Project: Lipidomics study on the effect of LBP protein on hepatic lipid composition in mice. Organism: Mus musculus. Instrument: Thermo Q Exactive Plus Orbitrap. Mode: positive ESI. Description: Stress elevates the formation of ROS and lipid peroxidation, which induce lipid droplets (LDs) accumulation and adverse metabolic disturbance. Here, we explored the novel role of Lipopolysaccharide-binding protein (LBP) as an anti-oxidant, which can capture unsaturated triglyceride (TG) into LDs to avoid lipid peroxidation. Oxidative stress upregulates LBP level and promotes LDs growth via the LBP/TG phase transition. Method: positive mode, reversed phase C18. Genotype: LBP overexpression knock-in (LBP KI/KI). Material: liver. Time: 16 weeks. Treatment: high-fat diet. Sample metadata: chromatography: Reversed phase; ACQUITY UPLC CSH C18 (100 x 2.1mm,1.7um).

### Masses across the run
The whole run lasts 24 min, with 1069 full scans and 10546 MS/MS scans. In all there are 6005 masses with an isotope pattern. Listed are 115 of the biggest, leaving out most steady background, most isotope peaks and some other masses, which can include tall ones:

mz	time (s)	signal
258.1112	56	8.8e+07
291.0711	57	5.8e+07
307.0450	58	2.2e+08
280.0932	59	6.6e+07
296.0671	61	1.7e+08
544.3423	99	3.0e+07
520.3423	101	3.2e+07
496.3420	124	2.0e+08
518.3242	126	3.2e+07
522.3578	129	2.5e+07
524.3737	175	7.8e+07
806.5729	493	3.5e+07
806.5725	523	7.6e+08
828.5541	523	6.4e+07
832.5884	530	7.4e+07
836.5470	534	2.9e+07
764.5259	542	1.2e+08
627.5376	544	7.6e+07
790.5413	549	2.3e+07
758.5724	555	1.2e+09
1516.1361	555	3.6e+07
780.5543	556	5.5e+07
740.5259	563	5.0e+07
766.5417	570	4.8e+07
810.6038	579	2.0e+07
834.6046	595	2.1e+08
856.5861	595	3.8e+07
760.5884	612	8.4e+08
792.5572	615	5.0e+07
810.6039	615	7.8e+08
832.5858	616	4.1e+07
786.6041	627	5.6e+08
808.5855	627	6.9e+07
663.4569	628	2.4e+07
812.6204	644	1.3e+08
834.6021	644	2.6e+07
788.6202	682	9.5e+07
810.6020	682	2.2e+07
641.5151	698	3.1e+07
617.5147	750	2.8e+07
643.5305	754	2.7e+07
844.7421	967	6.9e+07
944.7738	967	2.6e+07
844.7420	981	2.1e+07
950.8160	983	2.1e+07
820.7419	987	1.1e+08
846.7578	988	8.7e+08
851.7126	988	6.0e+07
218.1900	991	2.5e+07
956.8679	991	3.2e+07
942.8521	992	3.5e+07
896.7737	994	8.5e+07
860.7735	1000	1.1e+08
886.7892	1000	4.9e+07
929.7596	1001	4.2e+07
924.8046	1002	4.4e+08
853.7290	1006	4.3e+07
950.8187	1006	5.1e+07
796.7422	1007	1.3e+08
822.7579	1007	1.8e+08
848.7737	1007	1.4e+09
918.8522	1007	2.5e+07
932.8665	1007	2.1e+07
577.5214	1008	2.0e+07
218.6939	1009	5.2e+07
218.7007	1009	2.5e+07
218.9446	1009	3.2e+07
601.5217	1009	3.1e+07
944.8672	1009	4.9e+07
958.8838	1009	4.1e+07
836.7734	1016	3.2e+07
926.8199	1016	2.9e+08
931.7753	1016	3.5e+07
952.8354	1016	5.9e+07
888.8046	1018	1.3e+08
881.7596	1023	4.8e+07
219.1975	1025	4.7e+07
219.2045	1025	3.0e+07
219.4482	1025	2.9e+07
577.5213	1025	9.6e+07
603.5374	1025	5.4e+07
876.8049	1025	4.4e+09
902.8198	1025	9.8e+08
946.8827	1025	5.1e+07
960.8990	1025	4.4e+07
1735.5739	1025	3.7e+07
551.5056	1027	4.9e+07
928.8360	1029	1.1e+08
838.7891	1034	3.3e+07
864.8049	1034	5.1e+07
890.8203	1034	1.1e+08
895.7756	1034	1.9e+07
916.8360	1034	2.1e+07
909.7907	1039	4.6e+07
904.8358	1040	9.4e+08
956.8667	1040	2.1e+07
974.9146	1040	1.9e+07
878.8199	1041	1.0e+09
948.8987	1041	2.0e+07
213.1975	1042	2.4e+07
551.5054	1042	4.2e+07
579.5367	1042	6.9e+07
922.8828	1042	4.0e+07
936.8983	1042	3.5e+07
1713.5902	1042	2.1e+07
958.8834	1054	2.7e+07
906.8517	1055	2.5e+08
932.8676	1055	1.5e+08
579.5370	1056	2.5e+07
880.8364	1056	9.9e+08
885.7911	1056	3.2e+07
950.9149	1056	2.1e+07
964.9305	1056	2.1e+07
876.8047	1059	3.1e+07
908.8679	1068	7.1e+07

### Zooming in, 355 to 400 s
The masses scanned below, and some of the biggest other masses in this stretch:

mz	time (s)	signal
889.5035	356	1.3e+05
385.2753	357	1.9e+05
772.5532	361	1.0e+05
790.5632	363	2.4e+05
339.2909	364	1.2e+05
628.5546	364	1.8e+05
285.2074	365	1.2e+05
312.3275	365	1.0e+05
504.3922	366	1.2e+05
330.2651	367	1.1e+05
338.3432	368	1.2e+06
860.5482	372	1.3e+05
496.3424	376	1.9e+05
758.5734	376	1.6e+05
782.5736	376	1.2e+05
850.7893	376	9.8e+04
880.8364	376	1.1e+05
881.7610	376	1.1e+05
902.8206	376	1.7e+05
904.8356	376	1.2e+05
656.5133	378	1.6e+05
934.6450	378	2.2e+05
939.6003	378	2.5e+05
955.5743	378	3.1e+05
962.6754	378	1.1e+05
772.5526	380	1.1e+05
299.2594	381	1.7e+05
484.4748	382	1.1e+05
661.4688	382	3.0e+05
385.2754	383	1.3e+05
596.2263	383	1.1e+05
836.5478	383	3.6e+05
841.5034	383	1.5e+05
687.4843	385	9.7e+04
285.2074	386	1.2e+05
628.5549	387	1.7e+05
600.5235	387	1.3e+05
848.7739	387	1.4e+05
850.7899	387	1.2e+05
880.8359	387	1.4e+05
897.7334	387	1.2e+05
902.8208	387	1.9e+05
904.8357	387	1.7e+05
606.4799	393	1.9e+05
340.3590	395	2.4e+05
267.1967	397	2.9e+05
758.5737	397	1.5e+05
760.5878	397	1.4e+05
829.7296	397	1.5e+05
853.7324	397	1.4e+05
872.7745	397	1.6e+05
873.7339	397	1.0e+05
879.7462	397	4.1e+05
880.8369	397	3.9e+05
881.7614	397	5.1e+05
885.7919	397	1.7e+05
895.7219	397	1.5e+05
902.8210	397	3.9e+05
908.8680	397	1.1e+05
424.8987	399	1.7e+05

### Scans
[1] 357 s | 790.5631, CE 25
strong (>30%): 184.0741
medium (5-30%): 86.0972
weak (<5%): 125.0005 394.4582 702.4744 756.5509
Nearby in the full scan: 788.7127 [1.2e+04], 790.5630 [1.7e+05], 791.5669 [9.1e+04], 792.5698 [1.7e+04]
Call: Likely formula C42H80NO10P ([M+H]+, ion C42H81NO10P+). Likely class: Glycerophospholipids.
Assigned peaks:
- m/z 86.0972 C5H12N+
- m/z 184.0741 C5H15NO4P+

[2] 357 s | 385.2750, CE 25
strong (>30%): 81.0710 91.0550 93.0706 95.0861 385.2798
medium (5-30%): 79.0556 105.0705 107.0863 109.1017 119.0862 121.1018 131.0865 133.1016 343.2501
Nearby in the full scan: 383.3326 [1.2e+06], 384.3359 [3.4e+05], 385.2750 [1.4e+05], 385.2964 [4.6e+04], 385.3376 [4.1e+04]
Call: The ion is C25H37O3+.
Assigned peaks:
- m/z 79.0556 C6H7+
- m/z 81.0710 C6H9+
- m/z 91.0550 C7H7+
- m/z 93.0706 C7H9+
- m/z 95.0861 C7H11+
- m/z 105.0705 C8H9+
- m/z 107.0863 C8H11+
- m/z 109.1017 C8H13+
- m/z 119.0862 C9H11+
- m/z 121.1018 C9H13+
- m/z 131.0865 C10H11+
- m/z 133.1016 C10H13+
- m/z 385.2798 C25H37O3+ (precursor)

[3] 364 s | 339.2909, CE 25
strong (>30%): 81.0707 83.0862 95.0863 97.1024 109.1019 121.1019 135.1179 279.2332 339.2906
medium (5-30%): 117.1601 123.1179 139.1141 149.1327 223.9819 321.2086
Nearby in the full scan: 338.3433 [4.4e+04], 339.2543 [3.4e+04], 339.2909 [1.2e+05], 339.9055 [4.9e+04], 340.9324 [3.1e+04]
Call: The ion is C21H39O3+.
Assigned peaks:
- m/z 81.0707 C6H9+
- m/z 83.0862 C6H11+
- m/z 95.0863 C7H11+
- m/z 97.1024 C7H13+
- m/z 109.1019 C8H13+
- m/z 121.1019 C9H13+
- m/z 123.1179 C9H15+
- m/z 135.1179 C10H15+
- m/z 279.2332 C18H31O2+ loss of C3H8O
- m/z 339.2906 C21H39O3+ (precursor)

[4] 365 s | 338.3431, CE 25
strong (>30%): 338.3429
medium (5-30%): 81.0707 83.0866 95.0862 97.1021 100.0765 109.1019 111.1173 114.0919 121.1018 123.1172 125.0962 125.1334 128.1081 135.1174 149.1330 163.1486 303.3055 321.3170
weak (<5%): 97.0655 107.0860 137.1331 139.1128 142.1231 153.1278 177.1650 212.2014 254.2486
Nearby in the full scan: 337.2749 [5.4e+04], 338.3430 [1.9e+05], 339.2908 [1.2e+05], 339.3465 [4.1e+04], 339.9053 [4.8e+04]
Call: Likely formula C22H43NO ([M+H]+, ion C22H44NO+). Likely class: Fatty Acyls.
Assigned peaks:
- m/z 81.0707 C6H9+
- m/z 83.0866 C6H11+
- m/z 95.0862 C7H11+
- m/z 97.0655 C6H9O+
- m/z 97.1021 C7H13+
- m/z 100.0765 C5H10NO+
- m/z 107.0860 C8H11+
- m/z 109.1019 C8H13+
- m/z 111.1173 C8H15+
- m/z 114.0919 C6H12NO+
- m/z 121.1018 C9H13+
- m/z 123.1172 C9H15+
- m/z 125.0962 C8H13O+
- m/z 125.1334 C9H17+
- m/z 128.1081 C7H14NO+
- m/z 135.1174 C10H15+
- m/z 137.1331 C10H17+
- m/z 139.1128 C9H15O+
- m/z 142.1231 C8H16NO+
- m/z 149.1330 C11H17+
- m/z 153.1278 C10H17O+
- m/z 163.1486 C12H19+
- m/z 177.1650 C13H21+
- m/z 321.3170 C22H41O+ loss of NH3
- m/z 338.3429 C22H44NO+ (precursor)

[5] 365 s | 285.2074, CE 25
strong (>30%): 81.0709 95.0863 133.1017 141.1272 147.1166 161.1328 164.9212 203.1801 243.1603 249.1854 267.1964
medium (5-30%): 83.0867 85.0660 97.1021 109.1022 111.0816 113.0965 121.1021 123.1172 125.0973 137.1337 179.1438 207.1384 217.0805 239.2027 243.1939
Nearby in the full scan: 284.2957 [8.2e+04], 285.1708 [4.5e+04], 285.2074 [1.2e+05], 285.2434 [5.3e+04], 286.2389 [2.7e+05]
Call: The ion is C16H29O4+.
Assigned peaks:
- m/z 81.0709 C6H9+
- m/z 83.0867 C6H11+
- m/z 85.0660 C5H9O+
- m/z 95.0863 C7H11+
- m/z 97.1021 C7H13+
- m/z 109.1022 C8H13+
- m/z 111.0816 C7H11O+
- m/z 113.0965 C7H13O+
- m/z 121.1021 C9H13+
- m/z 123.1172 C9H15+
- m/z 125.0973 C8H13O+
- m/z 133.1017 C10H13+
- m/z 137.1337 C10H17+
- m/z 179.1438 C12H19O+
- m/z 239.2027 C15H27O2+ loss of CH2O2
- m/z 243.1603 C13H23O4+ loss of C3H6

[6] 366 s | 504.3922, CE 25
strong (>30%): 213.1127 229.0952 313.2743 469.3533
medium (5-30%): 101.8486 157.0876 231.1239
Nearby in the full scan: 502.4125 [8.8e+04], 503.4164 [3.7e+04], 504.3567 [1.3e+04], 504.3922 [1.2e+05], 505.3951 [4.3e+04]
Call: The ion is C27H54NO7+. This scan alone may not settle the call.

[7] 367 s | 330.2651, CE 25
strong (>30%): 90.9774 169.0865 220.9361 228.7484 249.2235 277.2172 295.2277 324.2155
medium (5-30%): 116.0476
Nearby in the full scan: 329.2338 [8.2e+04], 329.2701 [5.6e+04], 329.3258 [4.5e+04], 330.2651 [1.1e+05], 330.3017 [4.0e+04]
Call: The ion is C18H36NO4+. This scan alone may not settle the call. The spectrum may be mixed.

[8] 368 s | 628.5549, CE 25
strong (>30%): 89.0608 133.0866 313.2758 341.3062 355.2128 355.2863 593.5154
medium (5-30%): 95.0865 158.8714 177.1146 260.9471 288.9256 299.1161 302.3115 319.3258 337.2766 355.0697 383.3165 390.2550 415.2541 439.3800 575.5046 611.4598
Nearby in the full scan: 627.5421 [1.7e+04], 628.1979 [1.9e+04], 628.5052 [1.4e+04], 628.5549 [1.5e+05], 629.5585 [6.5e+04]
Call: Level 3: TG 34:0 | C37H70O6 | [M+NH4]+.
Assigned peaks:
- m/z 95.0865 C7H11+
- m/z 313.2758 C19H37O3+
- m/z 337.2766 C21H37O3+
- m/z 355.2863 C21H39O4+

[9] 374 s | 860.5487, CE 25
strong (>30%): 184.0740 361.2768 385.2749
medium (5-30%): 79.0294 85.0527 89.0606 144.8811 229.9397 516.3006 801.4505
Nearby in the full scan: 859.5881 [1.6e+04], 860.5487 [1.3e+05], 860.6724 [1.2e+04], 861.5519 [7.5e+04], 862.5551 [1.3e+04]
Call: The ion is C48H79NO10P+.
Assigned peaks:
- m/z 184.0740 C5H15NO4P+
- m/z 361.2768 C23H37O3+
- m/z 385.2749 C18H42O6P+
- m/z 516.3006 C29H42NO7+

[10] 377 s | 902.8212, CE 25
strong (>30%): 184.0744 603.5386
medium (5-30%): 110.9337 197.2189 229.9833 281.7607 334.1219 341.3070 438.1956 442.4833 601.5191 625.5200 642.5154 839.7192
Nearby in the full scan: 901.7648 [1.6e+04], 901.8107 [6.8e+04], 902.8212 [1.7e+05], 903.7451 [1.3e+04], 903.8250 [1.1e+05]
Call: [M+NH4]+ of TG 54:3, C57H104O6 (rule-based lipid annotation).
Assigned peaks:
- m/z 341.3070 C21H41O3+
- m/z 603.5386 C39H71O4+

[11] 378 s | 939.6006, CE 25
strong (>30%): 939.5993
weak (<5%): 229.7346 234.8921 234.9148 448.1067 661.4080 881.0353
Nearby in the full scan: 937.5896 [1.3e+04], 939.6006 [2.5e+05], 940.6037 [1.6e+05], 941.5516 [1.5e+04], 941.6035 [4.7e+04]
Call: Best ion formula, uncertain: C56H84NaO10+. This ion alone may not settle the call.

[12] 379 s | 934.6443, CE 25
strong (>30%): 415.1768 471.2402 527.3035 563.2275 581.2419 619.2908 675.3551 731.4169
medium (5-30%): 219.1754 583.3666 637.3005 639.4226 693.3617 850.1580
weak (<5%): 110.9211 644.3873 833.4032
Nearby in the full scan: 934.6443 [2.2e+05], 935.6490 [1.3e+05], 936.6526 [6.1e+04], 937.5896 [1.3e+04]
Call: Elutes with scan 11, and the two masses fit one molecule, C56H84O10, as [M+Na]+ there and [M+NH4]+ here. Tentatively CC(C)(C)c1cc(CCC(=O)OCC(CO)(COC(=O)CCc2cc(C(C)(C)C)c(O)c(C(C)(C)C)c2)COC(=O)CCc2cc(C(C)(C)C)c(O)c(C(C)(C)C)c2)cc(C(C)(C)C)c1O (C56H84O10, [M+NH4]+).

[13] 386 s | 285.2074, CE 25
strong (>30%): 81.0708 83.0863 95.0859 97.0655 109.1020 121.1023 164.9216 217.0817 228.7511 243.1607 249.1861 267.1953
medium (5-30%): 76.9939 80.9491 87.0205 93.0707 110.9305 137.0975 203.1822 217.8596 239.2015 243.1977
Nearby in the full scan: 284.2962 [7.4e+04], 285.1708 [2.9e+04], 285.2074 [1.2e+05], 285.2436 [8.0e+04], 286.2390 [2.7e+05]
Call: Best ion formula, uncertain: C16H29O4+. The spectrum may be mixed.
Assigned peaks:
- m/z 81.0708 C6H9+
- m/z 83.0863 C6H11+
- m/z 93.0707 C7H9+
- m/z 95.0859 C7H11+
- m/z 97.0655 C6H9O+
- m/z 109.1020 C8H13+
- m/z 121.1023 C9H13+
- m/z 137.0975 C9H13O+
- m/z 243.1607 C13H23O4+ loss of C3H6
- m/z 243.1977 C14H27O3+ loss of C2H2O
- m/z 249.1861 C16H25O2+ loss of 2 H2O
Candidates for C16H28O4 [M+H]+, with the chance of each:
- Asperic acid, CC(=CC(C)CC(C)C(=O)O)C1CCC(C)(C(C)O)O1, p=0.13
- not listed, p=0.87

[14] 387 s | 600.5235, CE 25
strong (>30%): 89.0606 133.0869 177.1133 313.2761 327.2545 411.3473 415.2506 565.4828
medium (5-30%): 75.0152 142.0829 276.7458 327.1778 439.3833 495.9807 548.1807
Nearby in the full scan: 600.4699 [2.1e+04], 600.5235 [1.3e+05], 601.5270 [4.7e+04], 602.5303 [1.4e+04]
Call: Lipid: TG 32:0 (C35H66O6, [M+NH4]+).
Assigned peaks:
- m/z 313.2761 C19H37O3+
- m/z 327.2545 C19H35O4+
- m/z 439.3833 C27H51O4+

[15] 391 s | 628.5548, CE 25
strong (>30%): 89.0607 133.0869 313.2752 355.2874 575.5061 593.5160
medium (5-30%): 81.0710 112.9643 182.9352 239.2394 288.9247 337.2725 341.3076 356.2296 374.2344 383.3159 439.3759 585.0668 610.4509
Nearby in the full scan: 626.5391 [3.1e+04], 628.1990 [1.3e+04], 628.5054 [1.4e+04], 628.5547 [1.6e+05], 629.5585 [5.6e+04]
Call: Likely formula C37H70O6 ([M+NH4]+, ion C37H74NO6+). Likely class: Glycerolipids.
Assigned peaks:
- m/z 81.0710 C6H9+
- m/z 239.2394 C16H31O+
- m/z 313.2752 C19H37O3+
- m/z 341.3076 C21H41O3+
- m/z 355.2874 C21H39O4+
- m/z 575.5061 C37H67O4+ loss of 2 H2O + NH3

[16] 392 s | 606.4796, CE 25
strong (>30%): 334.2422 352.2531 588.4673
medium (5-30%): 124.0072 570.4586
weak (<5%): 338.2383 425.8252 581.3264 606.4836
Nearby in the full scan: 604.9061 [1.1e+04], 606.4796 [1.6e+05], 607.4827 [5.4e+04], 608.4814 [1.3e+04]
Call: The ion is C33H68NO6S+. This scan alone may not settle the call.

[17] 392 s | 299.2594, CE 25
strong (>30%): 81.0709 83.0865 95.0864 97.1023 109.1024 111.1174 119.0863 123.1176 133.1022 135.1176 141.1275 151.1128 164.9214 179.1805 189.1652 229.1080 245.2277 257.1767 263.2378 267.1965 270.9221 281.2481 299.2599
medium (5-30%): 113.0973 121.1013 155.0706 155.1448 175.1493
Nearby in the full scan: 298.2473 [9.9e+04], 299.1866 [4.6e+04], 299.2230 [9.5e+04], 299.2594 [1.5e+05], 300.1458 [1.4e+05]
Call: The ion is C18H35O3+.
Assigned peaks:
- m/z 81.0709 C6H9+
- m/z 83.0865 C6H11+
- m/z 95.0864 C7H11+
- m/z 97.1023 C7H13+
- m/z 109.1024 C8H13+
- m/z 111.1174 C8H15+
- m/z 113.0973 C7H13O+
- m/z 119.0863 C9H11+
- m/z 121.1013 C9H13+
- m/z 123.1176 C9H15+
- m/z 133.1022 C10H13+
- m/z 135.1176 C10H15+
- m/z 151.1128 C10H15O+
- m/z 155.1448 C10H19O+
- m/z 179.1805 C13H23+
- m/z 245.2277 C18H29+ loss of 3 H2O
- m/z 299.2599 C18H35O3+ (precursor)
Candidates for C18H34O3 [M+H]+, with the chance of each:
- FA 18:1+1O, CCCCCCCCC1OC1CCCCCCCC(=O)O, p=0.28
- 12-Oxooctadecanoic acid, CCCCCCC(=O)CCCCCCCCCCC(=O)O, p=0.04
- not listed, p=0.68

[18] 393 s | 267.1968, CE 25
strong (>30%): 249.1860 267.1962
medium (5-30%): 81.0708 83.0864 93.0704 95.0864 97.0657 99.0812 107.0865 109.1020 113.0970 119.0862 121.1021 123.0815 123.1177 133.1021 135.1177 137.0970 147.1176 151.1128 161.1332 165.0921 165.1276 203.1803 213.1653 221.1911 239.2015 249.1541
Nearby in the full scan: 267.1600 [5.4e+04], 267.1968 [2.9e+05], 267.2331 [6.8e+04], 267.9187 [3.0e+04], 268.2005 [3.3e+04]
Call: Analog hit: FA 18:2;O | [M+H]+ | delta -30.0470 | -C2H6. Formula C16H26O3, [M+H]+. The link is tentative.
Assigned peaks:
- m/z 81.0708 C6H9+
- m/z 83.0864 C6H11+
- m/z 93.0704 C7H9+
- m/z 95.0864 C7H11+
- m/z 97.0657 C6H9O+
- m/z 99.0812 C6H11O+
- m/z 107.0865 C8H11+
- m/z 109.1020 C8H13+
- m/z 119.0862 C9H11+
- m/z 121.1021 C9H13+
- m/z 123.0815 C8H11O+
- m/z 123.1177 C9H15+
- m/z 133.1021 C10H13+
- m/z 135.1177 C10H15+
- m/z 137.0970 C9H13O+
- m/z 147.1176 C11H15+
- m/z 151.1128 C10H15O+
- m/z 161.1332 C12H17+
- m/z 165.0921 C10H13O2+
- m/z 203.1803 C15H23+ loss of CH2O2 + H2O
- m/z 213.1653 C16H21+ loss of 3 H2O
- m/z 221.1911 C15H25O+ loss of CH2O2
- m/z 267.1962 C16H27O3+ (precursor)

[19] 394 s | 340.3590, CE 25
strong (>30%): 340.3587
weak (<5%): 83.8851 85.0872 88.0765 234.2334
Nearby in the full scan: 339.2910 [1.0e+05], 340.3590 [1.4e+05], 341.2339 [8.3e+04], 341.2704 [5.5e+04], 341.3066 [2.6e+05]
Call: Best ion formula, uncertain: C22H46NO+. This ion alone may not settle the call.

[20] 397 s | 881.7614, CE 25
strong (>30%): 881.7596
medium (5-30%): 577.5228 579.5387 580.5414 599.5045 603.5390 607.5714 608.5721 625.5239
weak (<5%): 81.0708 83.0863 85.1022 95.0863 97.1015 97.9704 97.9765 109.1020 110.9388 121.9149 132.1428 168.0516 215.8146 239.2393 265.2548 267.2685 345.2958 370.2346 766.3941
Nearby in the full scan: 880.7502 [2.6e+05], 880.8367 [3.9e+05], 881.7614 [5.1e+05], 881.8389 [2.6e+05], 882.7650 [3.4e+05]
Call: The ion is C55H102NaO6+. Likely class: Glycerolipids.
Assigned peaks:
- m/z 81.0708 C6H9+
- m/z 83.0863 C6H11+
- m/z 85.1022 C6H13+
- m/z 95.0863 C7H11+
- m/z 97.1015 C7H13+
- m/z 109.1020 C8H13+
- m/z 239.2393 C16H31O+
- m/z 265.2548 C18H33O+
- m/z 599.5045 C37H68NaO4+
- m/z 607.5714 C39H75O4+
- m/z 625.5239 C39H70NaO4+
- m/z 881.7596 C55H102NaO6+ (precursor)

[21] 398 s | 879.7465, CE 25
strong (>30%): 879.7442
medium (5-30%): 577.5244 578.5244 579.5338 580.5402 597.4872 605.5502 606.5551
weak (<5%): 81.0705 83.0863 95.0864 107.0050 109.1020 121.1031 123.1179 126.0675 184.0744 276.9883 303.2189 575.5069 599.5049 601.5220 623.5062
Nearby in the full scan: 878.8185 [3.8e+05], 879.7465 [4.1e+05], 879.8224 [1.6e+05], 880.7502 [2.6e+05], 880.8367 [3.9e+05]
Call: By mass alone: 126.0675 C5H8N3O+, 123.1179 C9H15+, 109.1020 C8H13+, 95.0864 C7H11+, 83.0863 C6H11+, 81.0705 C6H9+. Formula: undetermined. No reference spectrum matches.

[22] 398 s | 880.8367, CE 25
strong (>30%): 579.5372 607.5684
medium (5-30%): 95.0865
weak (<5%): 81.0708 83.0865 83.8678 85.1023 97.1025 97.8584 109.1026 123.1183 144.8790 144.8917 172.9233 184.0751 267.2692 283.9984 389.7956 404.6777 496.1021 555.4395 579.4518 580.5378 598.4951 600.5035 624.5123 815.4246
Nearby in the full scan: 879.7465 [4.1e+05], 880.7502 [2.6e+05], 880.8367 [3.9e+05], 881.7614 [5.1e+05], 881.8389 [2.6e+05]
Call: [M+NH4]+ of TG 52:0, C55H106O6 (rule-based lipid annotation).
Assigned peaks:
- m/z 81.0708 C6H9+
- m/z 95.0865 C7H11+
- m/z 579.5372 C37H71O4+

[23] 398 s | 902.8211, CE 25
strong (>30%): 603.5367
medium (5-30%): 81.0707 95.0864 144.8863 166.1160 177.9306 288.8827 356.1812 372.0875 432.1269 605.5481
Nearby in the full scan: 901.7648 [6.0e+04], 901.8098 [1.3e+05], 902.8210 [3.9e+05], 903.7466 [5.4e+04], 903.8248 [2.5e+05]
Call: The ion is C57H108NO6+. This scan alone may not settle the call.

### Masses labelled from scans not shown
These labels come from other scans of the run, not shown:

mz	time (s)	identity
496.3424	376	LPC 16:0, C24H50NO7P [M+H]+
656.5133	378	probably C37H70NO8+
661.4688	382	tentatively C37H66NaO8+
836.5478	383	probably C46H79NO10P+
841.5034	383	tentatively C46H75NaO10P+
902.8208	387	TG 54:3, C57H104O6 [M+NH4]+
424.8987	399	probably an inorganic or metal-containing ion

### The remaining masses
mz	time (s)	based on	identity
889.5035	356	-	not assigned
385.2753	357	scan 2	C25H37O3+
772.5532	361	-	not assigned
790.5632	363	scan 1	probably C42H80NO10P [M+H]+
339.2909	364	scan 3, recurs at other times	C21H39O3+ (perhaps background, or a peak's tail)
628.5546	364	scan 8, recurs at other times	TG 34:0, C37H70O6 [M+NH4]+ (perhaps background, or a peak's tail)
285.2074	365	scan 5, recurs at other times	C16H29O4+ (perhaps background, or a peak's tail)
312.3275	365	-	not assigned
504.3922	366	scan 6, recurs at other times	probably C27H54NO7+ (perhaps background, or a peak's tail)
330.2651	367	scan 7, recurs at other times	probably C18H36NO4+ (the spectrum may be mixed) (perhaps background, or a peak's tail)
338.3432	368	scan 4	probably C22H43NO [M+H]+
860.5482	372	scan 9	C48H79NO10P+
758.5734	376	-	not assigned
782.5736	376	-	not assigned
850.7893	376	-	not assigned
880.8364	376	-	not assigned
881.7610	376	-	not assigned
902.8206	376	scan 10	TG 54:3, C57H104O6 [M+NH4]+
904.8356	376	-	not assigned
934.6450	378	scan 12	tentatively CC(C)(C)c1cc(CCC(=O)OCC(CO)(COC(=O)CCc2cc(C(C)(C)C)c(O)c(C(C)(C)C)c2)COC(=O)CCc2cc(C(C)(C)C)c(O)c(C(C)(C)C)c2)cc(C(C)(C)C)c1O, C56H84O10 [M+NH4]+, usually a lab contaminant
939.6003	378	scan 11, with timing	probably [M+Na]+ of the molecule that gives 934.6450 (C56H84O10), usually a lab contaminant
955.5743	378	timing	probably [M+K]+ of the molecule that gives 934.6450 (C56H84O10), usually a lab contaminant
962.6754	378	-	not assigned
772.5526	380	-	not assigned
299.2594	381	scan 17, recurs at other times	C18H35O3+ (perhaps background, or a peak's tail)
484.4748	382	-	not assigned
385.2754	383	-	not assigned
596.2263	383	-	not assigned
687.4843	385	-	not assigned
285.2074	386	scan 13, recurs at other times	tentatively C16H29O4+ (the spectrum may be mixed) (perhaps background, or a peak's tail)
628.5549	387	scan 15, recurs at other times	probably C37H70O6 [M+NH4]+ (perhaps background, or a peak's tail)
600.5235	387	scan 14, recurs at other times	TG 32:0, C35H66O6 [M+NH4]+ (perhaps background, or a peak's tail)
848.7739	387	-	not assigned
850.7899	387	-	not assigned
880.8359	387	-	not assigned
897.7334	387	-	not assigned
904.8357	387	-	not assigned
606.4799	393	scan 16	probably C33H68NO6S+
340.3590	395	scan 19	tentatively C22H46NO+
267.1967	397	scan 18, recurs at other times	probably C16H26O3 [M+H]+ (perhaps background, or a peak's tail)
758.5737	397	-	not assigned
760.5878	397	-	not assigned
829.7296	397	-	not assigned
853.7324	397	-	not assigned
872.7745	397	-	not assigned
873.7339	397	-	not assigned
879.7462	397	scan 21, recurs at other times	not assigned (perhaps background, or a peak's tail)
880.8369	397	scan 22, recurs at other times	TG 52:0, C55H106O6 [M+NH4]+ (perhaps background, or a peak's tail)
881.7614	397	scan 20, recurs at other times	C55H102NaO6+ (perhaps background, or a peak's tail)
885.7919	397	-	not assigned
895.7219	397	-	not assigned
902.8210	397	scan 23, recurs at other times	probably C57H108NO6+ (perhaps background, or a peak's tail)
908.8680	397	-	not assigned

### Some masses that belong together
- At 378 s, 3 masses probably come from one molecule, tentatively CC(C)(C)c1cc(CCC(=O)OCC(CO)(COC(=O)CCc2cc(C(C)(C)C)c(O)c(C(C)(C)C)c2)COC(=O)CCc2cc(C(C)(C)C)c(O)c(C(C)(C)C)c2)cc(C(C)(C)C)c1O (C56H84O10), usually a lab contaminant: 934.6450 [M+NH4]+, 939.6003 [M+Na]+ and 955.5743 [M+K]+.